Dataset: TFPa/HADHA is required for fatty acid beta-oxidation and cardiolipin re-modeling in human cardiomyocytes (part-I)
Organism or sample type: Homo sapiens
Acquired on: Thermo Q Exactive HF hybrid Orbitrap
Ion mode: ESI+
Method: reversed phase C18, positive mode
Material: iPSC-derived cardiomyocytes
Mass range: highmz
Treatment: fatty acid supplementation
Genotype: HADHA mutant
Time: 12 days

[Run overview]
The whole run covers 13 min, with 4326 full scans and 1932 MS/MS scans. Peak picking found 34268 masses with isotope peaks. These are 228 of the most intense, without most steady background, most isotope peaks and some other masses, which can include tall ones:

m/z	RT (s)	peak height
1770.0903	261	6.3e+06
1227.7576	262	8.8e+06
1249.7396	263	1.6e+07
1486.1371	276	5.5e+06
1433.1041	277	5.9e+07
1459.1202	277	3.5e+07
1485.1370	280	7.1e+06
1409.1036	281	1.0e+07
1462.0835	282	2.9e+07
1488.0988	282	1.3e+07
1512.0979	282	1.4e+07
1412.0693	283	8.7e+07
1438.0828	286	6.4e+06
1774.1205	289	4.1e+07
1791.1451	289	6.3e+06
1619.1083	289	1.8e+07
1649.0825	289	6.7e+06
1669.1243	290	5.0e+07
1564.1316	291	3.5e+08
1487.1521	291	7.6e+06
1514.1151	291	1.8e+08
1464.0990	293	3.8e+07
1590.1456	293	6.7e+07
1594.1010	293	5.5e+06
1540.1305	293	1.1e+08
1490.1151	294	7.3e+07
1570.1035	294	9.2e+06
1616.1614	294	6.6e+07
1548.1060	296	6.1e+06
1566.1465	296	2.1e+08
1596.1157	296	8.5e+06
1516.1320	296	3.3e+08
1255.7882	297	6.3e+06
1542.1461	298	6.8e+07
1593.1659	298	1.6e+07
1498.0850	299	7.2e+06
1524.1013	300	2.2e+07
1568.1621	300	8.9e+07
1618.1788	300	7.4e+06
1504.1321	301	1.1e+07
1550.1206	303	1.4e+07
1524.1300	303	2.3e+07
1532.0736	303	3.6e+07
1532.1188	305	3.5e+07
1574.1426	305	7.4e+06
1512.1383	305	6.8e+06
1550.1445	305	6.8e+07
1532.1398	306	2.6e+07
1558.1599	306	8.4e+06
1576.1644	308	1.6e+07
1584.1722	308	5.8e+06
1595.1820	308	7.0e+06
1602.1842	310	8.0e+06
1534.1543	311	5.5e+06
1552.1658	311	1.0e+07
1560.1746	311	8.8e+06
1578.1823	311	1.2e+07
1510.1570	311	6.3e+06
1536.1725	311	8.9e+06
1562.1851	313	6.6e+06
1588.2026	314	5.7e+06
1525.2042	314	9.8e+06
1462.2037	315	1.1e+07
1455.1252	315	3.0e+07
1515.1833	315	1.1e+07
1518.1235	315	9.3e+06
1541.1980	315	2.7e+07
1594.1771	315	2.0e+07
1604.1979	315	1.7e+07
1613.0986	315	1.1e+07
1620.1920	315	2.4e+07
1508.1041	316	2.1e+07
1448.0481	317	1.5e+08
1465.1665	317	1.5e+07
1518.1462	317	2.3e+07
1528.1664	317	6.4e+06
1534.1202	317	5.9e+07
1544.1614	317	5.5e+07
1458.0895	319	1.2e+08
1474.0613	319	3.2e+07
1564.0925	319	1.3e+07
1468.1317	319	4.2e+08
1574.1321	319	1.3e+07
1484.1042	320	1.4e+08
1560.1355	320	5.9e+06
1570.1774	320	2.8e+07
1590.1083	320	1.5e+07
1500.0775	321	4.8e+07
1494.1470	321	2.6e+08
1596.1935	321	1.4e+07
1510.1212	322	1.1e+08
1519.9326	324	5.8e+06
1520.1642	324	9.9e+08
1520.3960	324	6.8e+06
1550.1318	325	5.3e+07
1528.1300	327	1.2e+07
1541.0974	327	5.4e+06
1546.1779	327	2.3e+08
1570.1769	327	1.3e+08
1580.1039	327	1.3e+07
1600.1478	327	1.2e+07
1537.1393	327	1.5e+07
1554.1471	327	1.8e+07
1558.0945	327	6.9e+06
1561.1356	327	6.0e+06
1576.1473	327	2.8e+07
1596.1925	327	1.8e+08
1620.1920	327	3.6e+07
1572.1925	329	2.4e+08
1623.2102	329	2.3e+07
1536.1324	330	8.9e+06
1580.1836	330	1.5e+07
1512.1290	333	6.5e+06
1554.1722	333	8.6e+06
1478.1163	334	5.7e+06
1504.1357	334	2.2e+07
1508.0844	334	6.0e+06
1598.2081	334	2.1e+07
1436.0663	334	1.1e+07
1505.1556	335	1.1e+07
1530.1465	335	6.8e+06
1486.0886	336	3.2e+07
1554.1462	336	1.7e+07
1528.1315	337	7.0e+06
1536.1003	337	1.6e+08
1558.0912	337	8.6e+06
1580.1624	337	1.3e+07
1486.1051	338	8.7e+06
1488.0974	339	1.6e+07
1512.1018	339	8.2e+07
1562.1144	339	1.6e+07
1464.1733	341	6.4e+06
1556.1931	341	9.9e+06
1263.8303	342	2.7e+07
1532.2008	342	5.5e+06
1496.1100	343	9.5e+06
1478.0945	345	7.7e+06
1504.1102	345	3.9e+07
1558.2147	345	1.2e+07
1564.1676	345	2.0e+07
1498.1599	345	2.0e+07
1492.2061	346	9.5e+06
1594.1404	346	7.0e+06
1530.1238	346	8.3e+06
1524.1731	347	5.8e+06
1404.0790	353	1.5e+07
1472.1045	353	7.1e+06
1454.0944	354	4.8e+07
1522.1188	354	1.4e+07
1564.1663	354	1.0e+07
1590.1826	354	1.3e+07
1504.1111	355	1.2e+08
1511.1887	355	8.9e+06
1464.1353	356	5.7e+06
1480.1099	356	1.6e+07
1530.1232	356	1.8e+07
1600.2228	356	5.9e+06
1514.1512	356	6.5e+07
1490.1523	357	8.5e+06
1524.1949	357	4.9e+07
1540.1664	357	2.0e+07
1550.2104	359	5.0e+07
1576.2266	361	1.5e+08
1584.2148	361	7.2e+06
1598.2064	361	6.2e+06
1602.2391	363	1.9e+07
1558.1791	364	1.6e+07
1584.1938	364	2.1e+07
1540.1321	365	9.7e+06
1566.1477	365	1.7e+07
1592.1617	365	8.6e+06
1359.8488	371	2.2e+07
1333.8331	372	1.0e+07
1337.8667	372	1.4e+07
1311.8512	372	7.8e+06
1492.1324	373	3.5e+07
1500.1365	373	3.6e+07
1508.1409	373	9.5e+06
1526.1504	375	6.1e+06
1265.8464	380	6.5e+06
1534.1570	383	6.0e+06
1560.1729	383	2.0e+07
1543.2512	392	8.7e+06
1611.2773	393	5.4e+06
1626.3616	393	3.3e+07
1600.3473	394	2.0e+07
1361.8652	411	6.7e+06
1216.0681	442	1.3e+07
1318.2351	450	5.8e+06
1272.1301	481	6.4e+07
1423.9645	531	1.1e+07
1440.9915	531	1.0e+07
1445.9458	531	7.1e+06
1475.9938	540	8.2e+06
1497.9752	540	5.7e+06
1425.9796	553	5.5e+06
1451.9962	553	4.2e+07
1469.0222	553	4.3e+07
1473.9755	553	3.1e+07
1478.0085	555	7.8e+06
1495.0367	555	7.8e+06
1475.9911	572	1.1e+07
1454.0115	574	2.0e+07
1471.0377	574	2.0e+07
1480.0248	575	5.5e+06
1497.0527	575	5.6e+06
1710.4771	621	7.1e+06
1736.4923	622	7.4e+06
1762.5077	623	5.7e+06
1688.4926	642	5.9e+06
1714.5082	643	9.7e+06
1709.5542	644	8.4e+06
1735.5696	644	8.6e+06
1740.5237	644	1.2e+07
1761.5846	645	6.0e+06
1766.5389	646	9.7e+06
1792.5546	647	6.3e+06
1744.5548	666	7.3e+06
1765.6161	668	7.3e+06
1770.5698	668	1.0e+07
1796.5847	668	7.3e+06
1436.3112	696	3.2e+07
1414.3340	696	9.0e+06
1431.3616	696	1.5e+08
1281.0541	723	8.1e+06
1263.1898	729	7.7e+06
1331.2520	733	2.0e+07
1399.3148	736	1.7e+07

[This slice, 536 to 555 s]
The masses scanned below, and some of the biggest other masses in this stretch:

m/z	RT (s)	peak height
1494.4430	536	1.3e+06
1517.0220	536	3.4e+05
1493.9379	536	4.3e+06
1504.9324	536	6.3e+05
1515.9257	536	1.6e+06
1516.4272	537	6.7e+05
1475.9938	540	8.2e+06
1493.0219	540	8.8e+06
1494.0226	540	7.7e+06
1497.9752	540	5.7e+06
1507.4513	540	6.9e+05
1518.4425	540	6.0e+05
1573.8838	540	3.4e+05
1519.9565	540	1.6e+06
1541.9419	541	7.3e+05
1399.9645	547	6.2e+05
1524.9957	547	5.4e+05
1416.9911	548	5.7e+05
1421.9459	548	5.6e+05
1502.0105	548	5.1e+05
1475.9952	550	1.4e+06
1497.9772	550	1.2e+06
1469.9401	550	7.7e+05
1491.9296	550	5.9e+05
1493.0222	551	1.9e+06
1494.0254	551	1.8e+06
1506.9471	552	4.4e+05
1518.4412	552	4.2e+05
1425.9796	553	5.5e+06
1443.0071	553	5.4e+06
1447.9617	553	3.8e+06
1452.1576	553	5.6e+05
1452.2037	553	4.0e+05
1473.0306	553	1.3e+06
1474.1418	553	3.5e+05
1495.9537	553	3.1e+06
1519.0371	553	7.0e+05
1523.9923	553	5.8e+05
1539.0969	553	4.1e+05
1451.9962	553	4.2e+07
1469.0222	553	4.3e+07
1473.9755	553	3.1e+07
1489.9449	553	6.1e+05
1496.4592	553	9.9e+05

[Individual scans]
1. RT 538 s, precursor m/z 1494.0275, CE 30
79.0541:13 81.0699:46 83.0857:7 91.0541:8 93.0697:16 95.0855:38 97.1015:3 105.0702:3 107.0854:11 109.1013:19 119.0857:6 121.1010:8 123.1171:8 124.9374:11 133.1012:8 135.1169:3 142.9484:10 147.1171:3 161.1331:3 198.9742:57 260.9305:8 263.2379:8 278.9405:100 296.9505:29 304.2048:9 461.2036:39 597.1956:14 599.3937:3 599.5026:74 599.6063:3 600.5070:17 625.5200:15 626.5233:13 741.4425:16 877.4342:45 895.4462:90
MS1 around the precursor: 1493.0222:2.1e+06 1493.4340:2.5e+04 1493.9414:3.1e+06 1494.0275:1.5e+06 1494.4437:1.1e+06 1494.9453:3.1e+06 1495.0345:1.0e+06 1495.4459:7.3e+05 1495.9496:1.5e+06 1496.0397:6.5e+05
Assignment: Ion formula probably C83H148NO17P2+. (p = 0.79) Likely class: Glycerophospholipids. The selected precursor is its M+1 isotope peak. The spectrum may be mixed.

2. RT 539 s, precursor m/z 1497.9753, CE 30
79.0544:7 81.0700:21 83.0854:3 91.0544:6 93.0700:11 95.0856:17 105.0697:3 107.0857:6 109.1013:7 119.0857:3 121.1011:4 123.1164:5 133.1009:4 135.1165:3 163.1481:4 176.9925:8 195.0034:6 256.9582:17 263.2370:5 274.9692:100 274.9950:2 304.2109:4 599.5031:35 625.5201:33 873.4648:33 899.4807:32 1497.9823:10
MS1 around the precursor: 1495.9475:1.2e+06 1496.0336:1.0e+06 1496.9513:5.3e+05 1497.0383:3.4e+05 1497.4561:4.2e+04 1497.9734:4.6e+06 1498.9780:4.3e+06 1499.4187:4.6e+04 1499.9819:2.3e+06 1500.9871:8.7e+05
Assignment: Likely formula C83H144O17P2 ([M+Na]+, ion C83H144NaO17P2+). (p = 0.74). Likely class: Glycerophospholipids.
Assigned peaks:
  m/z 79.0544 C6H7+
  m/z 81.0700 C6H9+
  m/z 91.0544 C7H7+
  m/z 93.0700 C7H9+
  m/z 95.0856 C7H11+
  m/z 107.0857 C8H11+
  m/z 109.1013 C8H13+
  m/z 121.1011 C9H13+
  m/z 123.1164 C9H15+
  m/z 133.1009 C10H13+
  m/z 176.9925 C3H7NaO5P+
  m/z 195.0034 C3H9NaO6P+
  m/z 256.9582 C3H8NaO8P2+
  m/z 263.2370 C18H31O+
  m/z 274.9692 C3H10NaO9P2+
  m/z 1497.9823 C83H144NaO17P2+ (precursor)

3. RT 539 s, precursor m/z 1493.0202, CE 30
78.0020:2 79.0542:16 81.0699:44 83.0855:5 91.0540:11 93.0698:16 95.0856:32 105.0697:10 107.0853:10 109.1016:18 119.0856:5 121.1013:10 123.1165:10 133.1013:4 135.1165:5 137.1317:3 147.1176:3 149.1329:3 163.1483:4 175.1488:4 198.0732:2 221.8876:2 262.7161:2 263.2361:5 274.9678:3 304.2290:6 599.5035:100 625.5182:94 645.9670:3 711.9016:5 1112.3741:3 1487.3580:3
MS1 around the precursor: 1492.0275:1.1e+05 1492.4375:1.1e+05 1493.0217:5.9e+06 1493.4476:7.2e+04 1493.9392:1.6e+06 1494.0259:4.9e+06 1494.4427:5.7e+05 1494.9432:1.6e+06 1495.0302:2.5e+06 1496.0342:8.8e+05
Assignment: Comes out with scan 2, and together they fit one molecule, C83H144O17P2, as [M+Na]+ there and [M+NH4]+ here. That would make the ion C83H148NO17P2+.

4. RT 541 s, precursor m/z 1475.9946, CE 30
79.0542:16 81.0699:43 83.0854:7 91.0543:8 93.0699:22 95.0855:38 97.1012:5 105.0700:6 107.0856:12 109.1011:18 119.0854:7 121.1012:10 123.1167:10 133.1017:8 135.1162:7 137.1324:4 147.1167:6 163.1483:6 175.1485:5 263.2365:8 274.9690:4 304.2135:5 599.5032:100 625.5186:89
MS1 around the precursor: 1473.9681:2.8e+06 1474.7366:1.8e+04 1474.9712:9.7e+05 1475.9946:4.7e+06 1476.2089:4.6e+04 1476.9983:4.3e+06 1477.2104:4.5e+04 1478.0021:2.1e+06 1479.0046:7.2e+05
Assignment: Appears at about the same time as scan 2, and together they fit one molecule, C83H144O17P2, as [M+Na]+ there and [M+H]+ here. So this ion is probably C83H145O17P2+.

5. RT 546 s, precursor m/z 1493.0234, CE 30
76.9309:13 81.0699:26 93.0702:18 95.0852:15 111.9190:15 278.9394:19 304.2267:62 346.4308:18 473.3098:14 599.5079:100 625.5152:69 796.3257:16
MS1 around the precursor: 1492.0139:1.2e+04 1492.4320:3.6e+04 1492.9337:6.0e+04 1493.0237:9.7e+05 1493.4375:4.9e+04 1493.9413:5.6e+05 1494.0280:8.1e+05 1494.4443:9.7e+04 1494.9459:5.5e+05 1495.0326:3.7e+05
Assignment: Ion formula probably C83H148NO17P2+. Some main peaks are unassigned, so the spectrum may be mixed.

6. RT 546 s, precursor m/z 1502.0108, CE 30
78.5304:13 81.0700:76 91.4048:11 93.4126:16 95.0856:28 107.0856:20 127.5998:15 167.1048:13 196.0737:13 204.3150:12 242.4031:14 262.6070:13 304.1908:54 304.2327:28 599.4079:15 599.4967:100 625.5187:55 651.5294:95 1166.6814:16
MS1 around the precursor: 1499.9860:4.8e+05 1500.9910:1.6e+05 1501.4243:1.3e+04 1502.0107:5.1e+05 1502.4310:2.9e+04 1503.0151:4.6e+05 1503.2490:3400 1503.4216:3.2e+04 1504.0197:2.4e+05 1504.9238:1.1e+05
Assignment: Ion formula probably C85H147O17P2+. Some main peaks are unassigned, so the spectrum may be mixed.

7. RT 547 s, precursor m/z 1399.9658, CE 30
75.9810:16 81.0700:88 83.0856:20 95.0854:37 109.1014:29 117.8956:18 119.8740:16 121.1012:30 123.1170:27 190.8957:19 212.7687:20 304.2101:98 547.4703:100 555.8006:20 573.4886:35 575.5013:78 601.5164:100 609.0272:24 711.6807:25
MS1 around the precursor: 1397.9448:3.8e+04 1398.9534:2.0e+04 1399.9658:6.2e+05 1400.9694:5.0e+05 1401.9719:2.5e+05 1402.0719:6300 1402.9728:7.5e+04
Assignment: Ion formula probably C77H141O17P2+. Some main peaks are unassigned, so the spectrum may be mixed.

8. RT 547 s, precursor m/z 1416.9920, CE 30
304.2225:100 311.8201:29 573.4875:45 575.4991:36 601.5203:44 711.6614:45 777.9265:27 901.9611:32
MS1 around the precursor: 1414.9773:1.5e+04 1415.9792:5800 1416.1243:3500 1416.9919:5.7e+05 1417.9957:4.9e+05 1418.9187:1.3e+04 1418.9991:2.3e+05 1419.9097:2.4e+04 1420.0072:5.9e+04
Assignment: Ion formula probably C77H144NO17P2+. Some main peaks are unassigned, so the spectrum may be mixed.

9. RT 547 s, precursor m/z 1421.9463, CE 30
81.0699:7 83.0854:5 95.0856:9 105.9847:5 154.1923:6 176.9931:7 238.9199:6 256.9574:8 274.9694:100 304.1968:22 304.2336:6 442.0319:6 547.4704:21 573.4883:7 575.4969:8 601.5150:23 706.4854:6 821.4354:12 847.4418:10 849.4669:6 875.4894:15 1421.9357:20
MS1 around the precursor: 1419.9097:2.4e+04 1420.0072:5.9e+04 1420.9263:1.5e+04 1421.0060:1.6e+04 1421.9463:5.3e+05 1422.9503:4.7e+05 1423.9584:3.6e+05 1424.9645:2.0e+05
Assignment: A weak lead: CL 68:5, C77H140O17P2, [M+Na]+. Another ion of the same compound would help confirm this. (p = 0.55).
Assigned peaks:
  m/z 81.0699 C6H9+
  m/z 83.0854 C6H11+
  m/z 95.0856 C7H11+
  m/z 176.9931 C3H7NaO5P+
  m/z 256.9574 C3H8NaO8P2+
  m/z 274.9694 C3H10NaO9P2+
  m/z 1421.9357 C77H140NaO17P2+ (precursor)

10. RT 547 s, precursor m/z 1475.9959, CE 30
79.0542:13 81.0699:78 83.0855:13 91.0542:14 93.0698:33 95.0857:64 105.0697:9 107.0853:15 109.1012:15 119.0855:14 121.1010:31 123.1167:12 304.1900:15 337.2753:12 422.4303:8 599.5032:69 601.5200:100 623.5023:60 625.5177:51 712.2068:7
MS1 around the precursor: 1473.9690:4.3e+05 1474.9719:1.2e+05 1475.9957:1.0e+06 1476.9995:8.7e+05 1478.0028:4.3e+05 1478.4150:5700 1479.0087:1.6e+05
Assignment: Appears at about the same time as scan 2, and together they fit one molecule, C83H144O17P2, as [M+Na]+ there and [M+H]+ here. That would make the ion C83H145O17P2+.

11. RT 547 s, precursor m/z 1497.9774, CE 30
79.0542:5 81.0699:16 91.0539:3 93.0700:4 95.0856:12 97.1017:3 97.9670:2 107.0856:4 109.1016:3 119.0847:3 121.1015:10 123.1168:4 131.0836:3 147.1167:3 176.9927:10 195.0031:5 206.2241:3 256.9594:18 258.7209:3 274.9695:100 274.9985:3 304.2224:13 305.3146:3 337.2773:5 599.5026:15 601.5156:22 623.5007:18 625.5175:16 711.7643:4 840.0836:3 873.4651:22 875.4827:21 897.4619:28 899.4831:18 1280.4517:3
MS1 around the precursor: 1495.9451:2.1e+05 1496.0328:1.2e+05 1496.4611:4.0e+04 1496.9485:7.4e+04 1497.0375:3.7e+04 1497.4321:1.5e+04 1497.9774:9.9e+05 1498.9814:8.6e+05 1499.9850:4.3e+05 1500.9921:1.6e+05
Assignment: Ion formula probably C83H144NaO17P2+.

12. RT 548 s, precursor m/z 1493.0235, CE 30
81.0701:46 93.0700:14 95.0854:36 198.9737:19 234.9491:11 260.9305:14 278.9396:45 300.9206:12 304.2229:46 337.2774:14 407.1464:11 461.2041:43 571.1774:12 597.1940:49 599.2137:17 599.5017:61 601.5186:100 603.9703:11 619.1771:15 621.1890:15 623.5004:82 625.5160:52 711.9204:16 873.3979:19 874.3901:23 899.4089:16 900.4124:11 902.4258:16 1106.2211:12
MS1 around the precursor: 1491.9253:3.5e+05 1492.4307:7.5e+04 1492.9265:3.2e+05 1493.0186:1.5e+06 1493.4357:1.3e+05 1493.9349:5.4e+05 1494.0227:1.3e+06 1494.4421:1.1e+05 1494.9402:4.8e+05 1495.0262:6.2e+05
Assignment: Ion formula probably C83H148NO17P2+. Some main peaks are unassigned, so the spectrum may be mixed.

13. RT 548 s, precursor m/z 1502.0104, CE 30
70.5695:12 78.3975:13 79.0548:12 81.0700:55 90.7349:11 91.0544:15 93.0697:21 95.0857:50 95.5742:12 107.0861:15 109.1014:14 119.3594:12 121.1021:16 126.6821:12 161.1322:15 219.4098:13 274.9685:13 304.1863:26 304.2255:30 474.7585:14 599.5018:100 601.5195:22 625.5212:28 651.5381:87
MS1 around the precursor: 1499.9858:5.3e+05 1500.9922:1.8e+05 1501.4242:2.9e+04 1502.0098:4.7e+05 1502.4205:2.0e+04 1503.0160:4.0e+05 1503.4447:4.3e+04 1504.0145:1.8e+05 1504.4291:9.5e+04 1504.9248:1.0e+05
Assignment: Ion formula probably C85H147O17P2+. Some main peaks are unassigned, so the spectrum may be mixed.

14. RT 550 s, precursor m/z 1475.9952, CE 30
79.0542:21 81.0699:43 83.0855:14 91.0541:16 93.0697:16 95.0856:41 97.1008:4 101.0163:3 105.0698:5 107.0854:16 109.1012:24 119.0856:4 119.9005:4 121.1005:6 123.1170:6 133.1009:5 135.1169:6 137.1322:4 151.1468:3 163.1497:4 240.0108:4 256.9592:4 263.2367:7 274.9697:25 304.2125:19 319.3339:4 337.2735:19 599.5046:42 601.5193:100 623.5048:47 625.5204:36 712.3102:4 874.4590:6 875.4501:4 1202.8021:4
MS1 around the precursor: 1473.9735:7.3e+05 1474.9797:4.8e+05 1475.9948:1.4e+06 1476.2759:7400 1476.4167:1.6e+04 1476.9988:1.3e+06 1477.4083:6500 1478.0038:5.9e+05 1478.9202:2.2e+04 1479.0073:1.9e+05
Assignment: Ion formula probably C83H145O17P2+. A better scan would help confirm this. Some main peaks are unassigned, so the spectrum may be mixed.

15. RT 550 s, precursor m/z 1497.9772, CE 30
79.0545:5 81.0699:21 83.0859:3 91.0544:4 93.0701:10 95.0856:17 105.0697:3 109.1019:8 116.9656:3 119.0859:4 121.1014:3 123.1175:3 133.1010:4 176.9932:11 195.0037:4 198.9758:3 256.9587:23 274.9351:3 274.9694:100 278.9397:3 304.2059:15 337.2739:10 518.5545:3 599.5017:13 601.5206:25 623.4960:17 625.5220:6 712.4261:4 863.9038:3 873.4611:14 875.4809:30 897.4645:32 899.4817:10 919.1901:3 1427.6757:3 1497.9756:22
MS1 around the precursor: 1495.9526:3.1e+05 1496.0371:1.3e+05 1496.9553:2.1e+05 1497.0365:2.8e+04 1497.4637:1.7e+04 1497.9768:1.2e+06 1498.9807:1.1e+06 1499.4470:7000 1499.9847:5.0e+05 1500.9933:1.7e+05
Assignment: Ion formula probably C83H144NaO17P2+. (p = 0.55).
Assigned peaks:
  m/z 79.0545 C6H7+
  m/z 81.0699 C6H9+
  m/z 91.0544 C7H7+
  m/z 93.0701 C7H9+
  m/z 95.0856 C7H11+
  m/z 109.1019 C8H13+
  m/z 176.9932 C3H7NaO5P+
  m/z 195.0037 C3H9NaO6P+
  m/z 256.9587 C3H8NaO8P2+
  m/z 274.9694 C3H10NaO9P2+
  m/z 337.2739 C21H37O3+
  m/z 1497.9756 C83H144NaO17P2+ (precursor)

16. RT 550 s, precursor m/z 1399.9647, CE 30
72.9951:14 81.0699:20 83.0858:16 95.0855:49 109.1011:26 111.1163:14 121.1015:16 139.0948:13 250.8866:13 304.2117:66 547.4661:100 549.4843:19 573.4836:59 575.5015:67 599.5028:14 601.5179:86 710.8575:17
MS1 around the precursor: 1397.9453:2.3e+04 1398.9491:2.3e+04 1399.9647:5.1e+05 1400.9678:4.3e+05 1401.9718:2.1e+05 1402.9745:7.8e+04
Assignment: Appears at about the same time as scan 9, and together they fit one molecule, C77H140O17P2, as [M+Na]+ there and [M+H]+ here. So this ion is probably C77H141O17P2+.

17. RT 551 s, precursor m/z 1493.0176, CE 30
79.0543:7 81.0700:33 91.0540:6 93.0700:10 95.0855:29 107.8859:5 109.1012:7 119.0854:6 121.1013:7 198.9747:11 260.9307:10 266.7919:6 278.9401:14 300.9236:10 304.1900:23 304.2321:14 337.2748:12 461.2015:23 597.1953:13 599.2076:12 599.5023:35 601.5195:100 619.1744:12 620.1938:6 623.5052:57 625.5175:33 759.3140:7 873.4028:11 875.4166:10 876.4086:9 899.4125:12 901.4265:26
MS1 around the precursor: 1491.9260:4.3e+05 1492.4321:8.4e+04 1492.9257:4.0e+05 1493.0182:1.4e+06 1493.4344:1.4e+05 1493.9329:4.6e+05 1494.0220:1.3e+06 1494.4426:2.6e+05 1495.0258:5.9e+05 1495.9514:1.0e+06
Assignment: Ion formula probably C83H148NO17P2+. A better scan would help confirm this. Some main peaks are unassigned, so the spectrum may be mixed.

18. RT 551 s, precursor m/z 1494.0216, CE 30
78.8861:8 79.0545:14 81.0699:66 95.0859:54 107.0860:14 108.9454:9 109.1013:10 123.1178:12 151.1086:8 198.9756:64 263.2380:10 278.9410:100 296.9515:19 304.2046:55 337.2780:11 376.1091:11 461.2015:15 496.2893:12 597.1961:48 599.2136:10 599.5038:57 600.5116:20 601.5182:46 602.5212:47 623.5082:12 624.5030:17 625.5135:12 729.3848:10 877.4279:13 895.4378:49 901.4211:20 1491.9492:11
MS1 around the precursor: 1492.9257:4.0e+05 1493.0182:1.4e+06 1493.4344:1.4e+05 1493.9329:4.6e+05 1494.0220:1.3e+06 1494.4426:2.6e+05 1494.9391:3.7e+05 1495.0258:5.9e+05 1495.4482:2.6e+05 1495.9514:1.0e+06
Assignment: Ion formula probably C83H148NO17P2+. The selected precursor is its M+1 isotope peak. (p = 0.73)

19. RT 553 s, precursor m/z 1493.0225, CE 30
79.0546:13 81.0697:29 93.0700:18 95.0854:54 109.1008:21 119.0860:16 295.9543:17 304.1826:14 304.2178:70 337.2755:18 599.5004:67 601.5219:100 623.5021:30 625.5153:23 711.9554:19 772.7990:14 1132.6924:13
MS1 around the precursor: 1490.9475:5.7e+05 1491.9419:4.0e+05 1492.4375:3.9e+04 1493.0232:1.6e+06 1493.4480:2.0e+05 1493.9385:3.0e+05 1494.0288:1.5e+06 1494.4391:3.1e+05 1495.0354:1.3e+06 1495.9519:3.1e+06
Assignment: Ion formula probably C83H148NO17P2+.

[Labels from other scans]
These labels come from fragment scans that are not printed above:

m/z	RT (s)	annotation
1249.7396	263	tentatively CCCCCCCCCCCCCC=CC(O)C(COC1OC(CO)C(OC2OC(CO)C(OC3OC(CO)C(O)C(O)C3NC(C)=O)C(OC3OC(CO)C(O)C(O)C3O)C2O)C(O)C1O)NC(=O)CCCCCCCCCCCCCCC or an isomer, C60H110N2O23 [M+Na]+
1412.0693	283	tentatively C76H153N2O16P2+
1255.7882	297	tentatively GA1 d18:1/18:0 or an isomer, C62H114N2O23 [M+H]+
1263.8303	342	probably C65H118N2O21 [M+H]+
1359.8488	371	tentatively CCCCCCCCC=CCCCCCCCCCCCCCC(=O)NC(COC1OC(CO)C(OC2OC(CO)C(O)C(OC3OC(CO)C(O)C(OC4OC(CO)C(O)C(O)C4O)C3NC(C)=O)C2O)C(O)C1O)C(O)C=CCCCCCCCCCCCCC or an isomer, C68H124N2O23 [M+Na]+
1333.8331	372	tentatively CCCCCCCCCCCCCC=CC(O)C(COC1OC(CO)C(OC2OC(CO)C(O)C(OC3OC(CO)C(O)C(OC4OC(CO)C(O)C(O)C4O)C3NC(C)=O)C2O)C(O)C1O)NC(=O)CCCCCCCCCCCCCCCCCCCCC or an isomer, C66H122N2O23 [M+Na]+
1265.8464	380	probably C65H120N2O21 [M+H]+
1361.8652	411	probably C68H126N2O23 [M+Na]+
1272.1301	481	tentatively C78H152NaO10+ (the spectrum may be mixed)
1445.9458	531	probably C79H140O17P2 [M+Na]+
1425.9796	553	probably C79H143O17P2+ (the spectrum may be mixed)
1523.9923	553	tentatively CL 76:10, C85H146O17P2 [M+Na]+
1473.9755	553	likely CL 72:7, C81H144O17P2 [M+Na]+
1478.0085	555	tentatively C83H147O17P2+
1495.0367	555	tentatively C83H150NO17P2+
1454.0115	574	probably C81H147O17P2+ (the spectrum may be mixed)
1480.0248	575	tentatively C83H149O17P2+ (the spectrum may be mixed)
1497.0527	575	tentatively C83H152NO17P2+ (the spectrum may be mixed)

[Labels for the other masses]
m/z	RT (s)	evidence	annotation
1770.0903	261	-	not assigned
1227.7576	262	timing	probably [M+H]+ of the molecule that gives 1249.7396 (C60H110N2O23)
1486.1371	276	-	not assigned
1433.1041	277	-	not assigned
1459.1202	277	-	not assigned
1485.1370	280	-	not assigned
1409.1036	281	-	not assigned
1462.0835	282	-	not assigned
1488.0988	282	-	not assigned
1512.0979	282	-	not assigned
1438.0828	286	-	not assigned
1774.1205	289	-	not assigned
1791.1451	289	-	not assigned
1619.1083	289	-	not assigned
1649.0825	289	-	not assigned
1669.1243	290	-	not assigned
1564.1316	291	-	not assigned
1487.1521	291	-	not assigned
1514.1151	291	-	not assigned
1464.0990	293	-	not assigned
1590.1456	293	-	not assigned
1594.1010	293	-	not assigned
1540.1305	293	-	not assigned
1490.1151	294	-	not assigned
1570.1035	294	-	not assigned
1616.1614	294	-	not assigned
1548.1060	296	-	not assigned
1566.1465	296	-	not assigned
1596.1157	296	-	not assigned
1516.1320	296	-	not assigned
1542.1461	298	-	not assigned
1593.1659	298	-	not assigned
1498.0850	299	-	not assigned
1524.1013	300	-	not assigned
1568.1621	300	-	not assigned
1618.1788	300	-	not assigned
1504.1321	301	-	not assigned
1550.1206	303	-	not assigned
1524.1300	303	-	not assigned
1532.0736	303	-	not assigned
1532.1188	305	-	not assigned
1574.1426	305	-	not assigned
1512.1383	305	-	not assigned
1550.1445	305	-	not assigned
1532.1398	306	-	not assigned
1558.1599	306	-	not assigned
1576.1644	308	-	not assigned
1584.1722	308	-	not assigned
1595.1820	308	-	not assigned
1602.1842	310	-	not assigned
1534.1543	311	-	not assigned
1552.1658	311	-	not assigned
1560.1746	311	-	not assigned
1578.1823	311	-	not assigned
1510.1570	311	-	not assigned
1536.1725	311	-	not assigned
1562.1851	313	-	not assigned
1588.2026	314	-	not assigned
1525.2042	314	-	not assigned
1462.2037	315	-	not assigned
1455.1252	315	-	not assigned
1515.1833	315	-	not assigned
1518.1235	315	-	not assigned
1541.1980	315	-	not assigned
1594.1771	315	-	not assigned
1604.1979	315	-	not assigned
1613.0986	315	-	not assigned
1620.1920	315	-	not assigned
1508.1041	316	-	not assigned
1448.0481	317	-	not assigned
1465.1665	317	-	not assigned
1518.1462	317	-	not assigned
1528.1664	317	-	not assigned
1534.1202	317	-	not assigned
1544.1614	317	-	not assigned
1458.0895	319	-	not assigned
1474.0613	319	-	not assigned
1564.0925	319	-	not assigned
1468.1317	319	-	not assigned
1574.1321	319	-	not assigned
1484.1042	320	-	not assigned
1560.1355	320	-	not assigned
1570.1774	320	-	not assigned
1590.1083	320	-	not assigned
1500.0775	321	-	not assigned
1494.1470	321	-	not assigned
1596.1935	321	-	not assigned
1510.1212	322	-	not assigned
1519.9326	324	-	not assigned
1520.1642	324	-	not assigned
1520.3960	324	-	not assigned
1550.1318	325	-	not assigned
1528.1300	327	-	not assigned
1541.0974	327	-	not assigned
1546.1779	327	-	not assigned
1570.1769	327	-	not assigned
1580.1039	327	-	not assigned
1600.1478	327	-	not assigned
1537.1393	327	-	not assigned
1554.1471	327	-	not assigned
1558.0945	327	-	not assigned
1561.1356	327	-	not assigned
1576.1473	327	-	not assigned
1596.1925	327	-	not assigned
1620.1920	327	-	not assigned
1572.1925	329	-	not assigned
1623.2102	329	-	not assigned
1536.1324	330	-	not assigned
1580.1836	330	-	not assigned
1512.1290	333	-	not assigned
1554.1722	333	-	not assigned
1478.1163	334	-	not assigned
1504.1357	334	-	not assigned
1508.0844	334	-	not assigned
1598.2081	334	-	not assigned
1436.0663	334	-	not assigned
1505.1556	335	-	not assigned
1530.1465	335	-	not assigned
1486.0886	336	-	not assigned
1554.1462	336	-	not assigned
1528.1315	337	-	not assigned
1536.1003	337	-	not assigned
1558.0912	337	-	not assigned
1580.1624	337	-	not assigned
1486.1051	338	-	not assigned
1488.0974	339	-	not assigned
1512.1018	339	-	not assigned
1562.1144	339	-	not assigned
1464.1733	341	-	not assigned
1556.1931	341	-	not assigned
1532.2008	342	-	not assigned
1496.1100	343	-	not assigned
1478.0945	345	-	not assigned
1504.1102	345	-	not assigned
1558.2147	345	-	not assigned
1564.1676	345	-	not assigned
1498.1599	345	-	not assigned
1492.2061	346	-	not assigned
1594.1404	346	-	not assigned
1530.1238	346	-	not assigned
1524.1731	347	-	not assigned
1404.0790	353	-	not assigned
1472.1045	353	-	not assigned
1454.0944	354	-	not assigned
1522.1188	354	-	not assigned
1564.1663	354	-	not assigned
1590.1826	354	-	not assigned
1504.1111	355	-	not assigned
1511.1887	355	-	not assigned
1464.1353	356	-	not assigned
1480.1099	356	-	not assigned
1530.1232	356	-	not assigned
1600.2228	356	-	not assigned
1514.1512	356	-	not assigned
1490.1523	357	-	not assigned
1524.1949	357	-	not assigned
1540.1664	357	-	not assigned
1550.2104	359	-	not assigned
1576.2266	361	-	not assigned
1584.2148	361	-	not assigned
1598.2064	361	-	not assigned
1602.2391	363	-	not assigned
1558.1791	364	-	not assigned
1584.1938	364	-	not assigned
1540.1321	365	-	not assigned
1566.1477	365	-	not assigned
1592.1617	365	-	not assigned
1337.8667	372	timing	probably [M+H]+ of the molecule that gives 1359.8488 (C68H124N2O23)
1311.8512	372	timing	probably [M+H]+ of the molecule that gives 1333.8331 (C66H122N2O23)
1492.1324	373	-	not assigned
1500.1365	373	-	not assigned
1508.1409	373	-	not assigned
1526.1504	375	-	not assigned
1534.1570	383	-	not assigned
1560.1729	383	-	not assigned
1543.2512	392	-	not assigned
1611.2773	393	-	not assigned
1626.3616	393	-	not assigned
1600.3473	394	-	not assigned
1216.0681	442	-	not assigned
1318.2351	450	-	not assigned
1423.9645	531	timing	probably [M+H]+ of the molecule that gives 1445.9458 (C79H140O17P2)
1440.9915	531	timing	probably [M+NH4]+ of the molecule that gives 1445.9458 (C79H140O17P2)
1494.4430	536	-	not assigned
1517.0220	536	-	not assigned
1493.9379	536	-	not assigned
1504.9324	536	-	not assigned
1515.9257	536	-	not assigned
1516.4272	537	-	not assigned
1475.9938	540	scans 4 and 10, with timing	probably [M+H]+ of the molecule that gives 1497.9752 (C83H144O17P2)
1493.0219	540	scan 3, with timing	probably [M+NH4]+ of the molecule that gives 1497.9752 (C83H144O17P2)
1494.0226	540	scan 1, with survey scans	probably an isotope peak of 1493.0219
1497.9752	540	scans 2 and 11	probably C83H144O17P2 [M+Na]+
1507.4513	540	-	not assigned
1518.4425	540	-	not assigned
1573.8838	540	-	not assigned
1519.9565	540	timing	probably [M+2Na-H]+ of the molecule that gives 1497.9752 (C83H144O17P2)
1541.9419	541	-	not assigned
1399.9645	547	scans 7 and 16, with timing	probably [M+H]+ of the molecule that gives 1421.9459 (tentatively CL 68:5)
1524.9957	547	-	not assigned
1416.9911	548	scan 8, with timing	probably [M+NH4]+ of the molecule that gives 1421.9459 (tentatively CL 68:5)
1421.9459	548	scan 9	tentatively CL 68:5, C77H140O17P2 [M+Na]+
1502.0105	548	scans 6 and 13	tentatively C85H147O17P2+ (the spectrum may be mixed)
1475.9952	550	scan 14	tentatively C83H145O17P2+ (the spectrum may be mixed)
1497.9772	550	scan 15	tentatively C83H144NaO17P2+
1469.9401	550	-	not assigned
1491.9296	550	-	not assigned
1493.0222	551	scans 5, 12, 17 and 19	tentatively C83H148NO17P2+ (the spectrum may be mixed)
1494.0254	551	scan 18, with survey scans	probably an isotope peak of 1493.0222
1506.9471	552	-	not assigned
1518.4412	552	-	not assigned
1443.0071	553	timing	probably [M+NH4]+ of the molecule that gives 1425.9796 (C79H142O17P2)
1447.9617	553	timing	probably [M+Na]+ of the molecule that gives 1425.9796 (C79H142O17P2)
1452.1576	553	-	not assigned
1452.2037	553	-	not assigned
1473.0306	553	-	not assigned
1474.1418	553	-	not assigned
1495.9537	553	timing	probably [M+2Na-H]+ of the molecule that gives 1473.9755 (likely CL 72:7)
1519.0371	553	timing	probably [M+NH4]+ of the molecule that gives 1523.9923 (tentatively CL 76:10)
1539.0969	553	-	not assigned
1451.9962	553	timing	probably [M+H]+ of the molecule that gives 1473.9755 (likely CL 72:7)
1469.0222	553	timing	probably [M+NH4]+ of the molecule that gives 1473.9755 (likely CL 72:7)
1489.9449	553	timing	probably [M+K]+ of the molecule that gives 1473.9755 (likely CL 72:7)
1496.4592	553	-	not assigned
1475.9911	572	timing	probably [M+Na]+ of the molecule that gives 1454.0115 (C81H146O17P2)
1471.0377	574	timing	probably [M+NH4]+ of the molecule that gives 1454.0115 (C81H146O17P2)
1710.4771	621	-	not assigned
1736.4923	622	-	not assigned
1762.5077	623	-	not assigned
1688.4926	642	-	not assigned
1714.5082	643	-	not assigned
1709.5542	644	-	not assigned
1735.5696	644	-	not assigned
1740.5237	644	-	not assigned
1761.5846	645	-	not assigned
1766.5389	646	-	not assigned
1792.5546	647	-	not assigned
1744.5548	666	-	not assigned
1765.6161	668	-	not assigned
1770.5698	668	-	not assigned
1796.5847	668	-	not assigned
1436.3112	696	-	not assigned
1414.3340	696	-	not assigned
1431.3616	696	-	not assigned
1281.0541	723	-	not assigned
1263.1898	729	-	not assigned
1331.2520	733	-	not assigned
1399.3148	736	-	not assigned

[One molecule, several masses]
- At 263 s, 2 masses probably come from one molecule, tentatively CCCCCCCCCCCCCC=CC(O)C(COC1OC(CO)C(OC2OC(CO)C(OC3OC(CO)C(O)C(O)C3NC(C)=O)C(OC3OC(CO)C(O)C(O)C3O)C2O)C(O)C1O)NC(=O)CCCCCCCCCCCCCCC or an isomer (C60H110N2O23): 1249.7396 [M+Na]+ and 1227.7576 [M+H]+.
- At 371 s, 2 masses probably come from one molecule, tentatively CCCCCCCCC=CCCCCCCCCCCCCCC(=O)NC(COC1OC(CO)C(OC2OC(CO)C(O)C(OC3OC(CO)C(O)C(OC4OC(CO)C(O)C(O)C4O)C3NC(C)=O)C2O)C(O)C1O)C(O)C=CCCCCCCCCCCCCC or an isomer (C68H124N2O23): 1359.8488 [M+Na]+ and 1337.8667 [M+H]+.
- At 372 s, 2 masses probably come from one molecule, tentatively CCCCCCCCCCCCCC=CC(O)C(COC1OC(CO)C(OC2OC(CO)C(O)C(OC3OC(CO)C(O)C(OC4OC(CO)C(O)C(O)C4O)C3NC(C)=O)C2O)C(O)C1O)NC(=O)CCCCCCCCCCCCCCCCCCCCC or an isomer (C66H122N2O23): 1333.8331 [M+Na]+ and 1311.8512 [M+H]+.
- At 531 s, 3 masses probably come from one molecule, C79H140O17P2: 1445.9458 [M+Na]+, 1423.9645 [M+H]+ and 1440.9915 [M+NH4]+.
- At 540 s, 4 masses probably come from one molecule, C83H144O17P2: 1497.9752 [M+Na]+, 1475.9938 [M+H]+, 1493.0219 [M+NH4]+ and 1519.9565 [M+2Na-H]+.
- At 548 s, 3 masses probably come from one molecule, tentatively CL 68:5 (C77H140O17P2): 1421.9459 [M+Na]+, 1399.9645 [M+H]+ and 1416.9911 [M+NH4]+.
- At 553 s, 2 masses probably come from one molecule, tentatively CL 76:10 (C85H146O17P2): 1523.9923 [M+Na]+ and 1519.0371 [M+NH4]+.
- At 553 s, 3 masses probably come from one molecule, C79H142O17P2: 1425.9796 [M+H]+, 1447.9617 [M+Na]+ and 1443.0071 [M+NH4]+.
- At 553 s, 5 masses probably come from one molecule, likely CL 72:7 (C81H144O17P2): 1473.9755 [M+Na]+, 1451.9962 [M+H]+, 1469.0222 [M+NH4]+, 1489.9449 [M+K]+ and 1495.9537 [M+2Na-H]+.
- At 574 s, 3 masses probably come from one molecule, C81H146O17P2: 1454.0115 [M+H]+, 1475.9911 [M+Na]+ and 1471.0377 [M+NH4]+.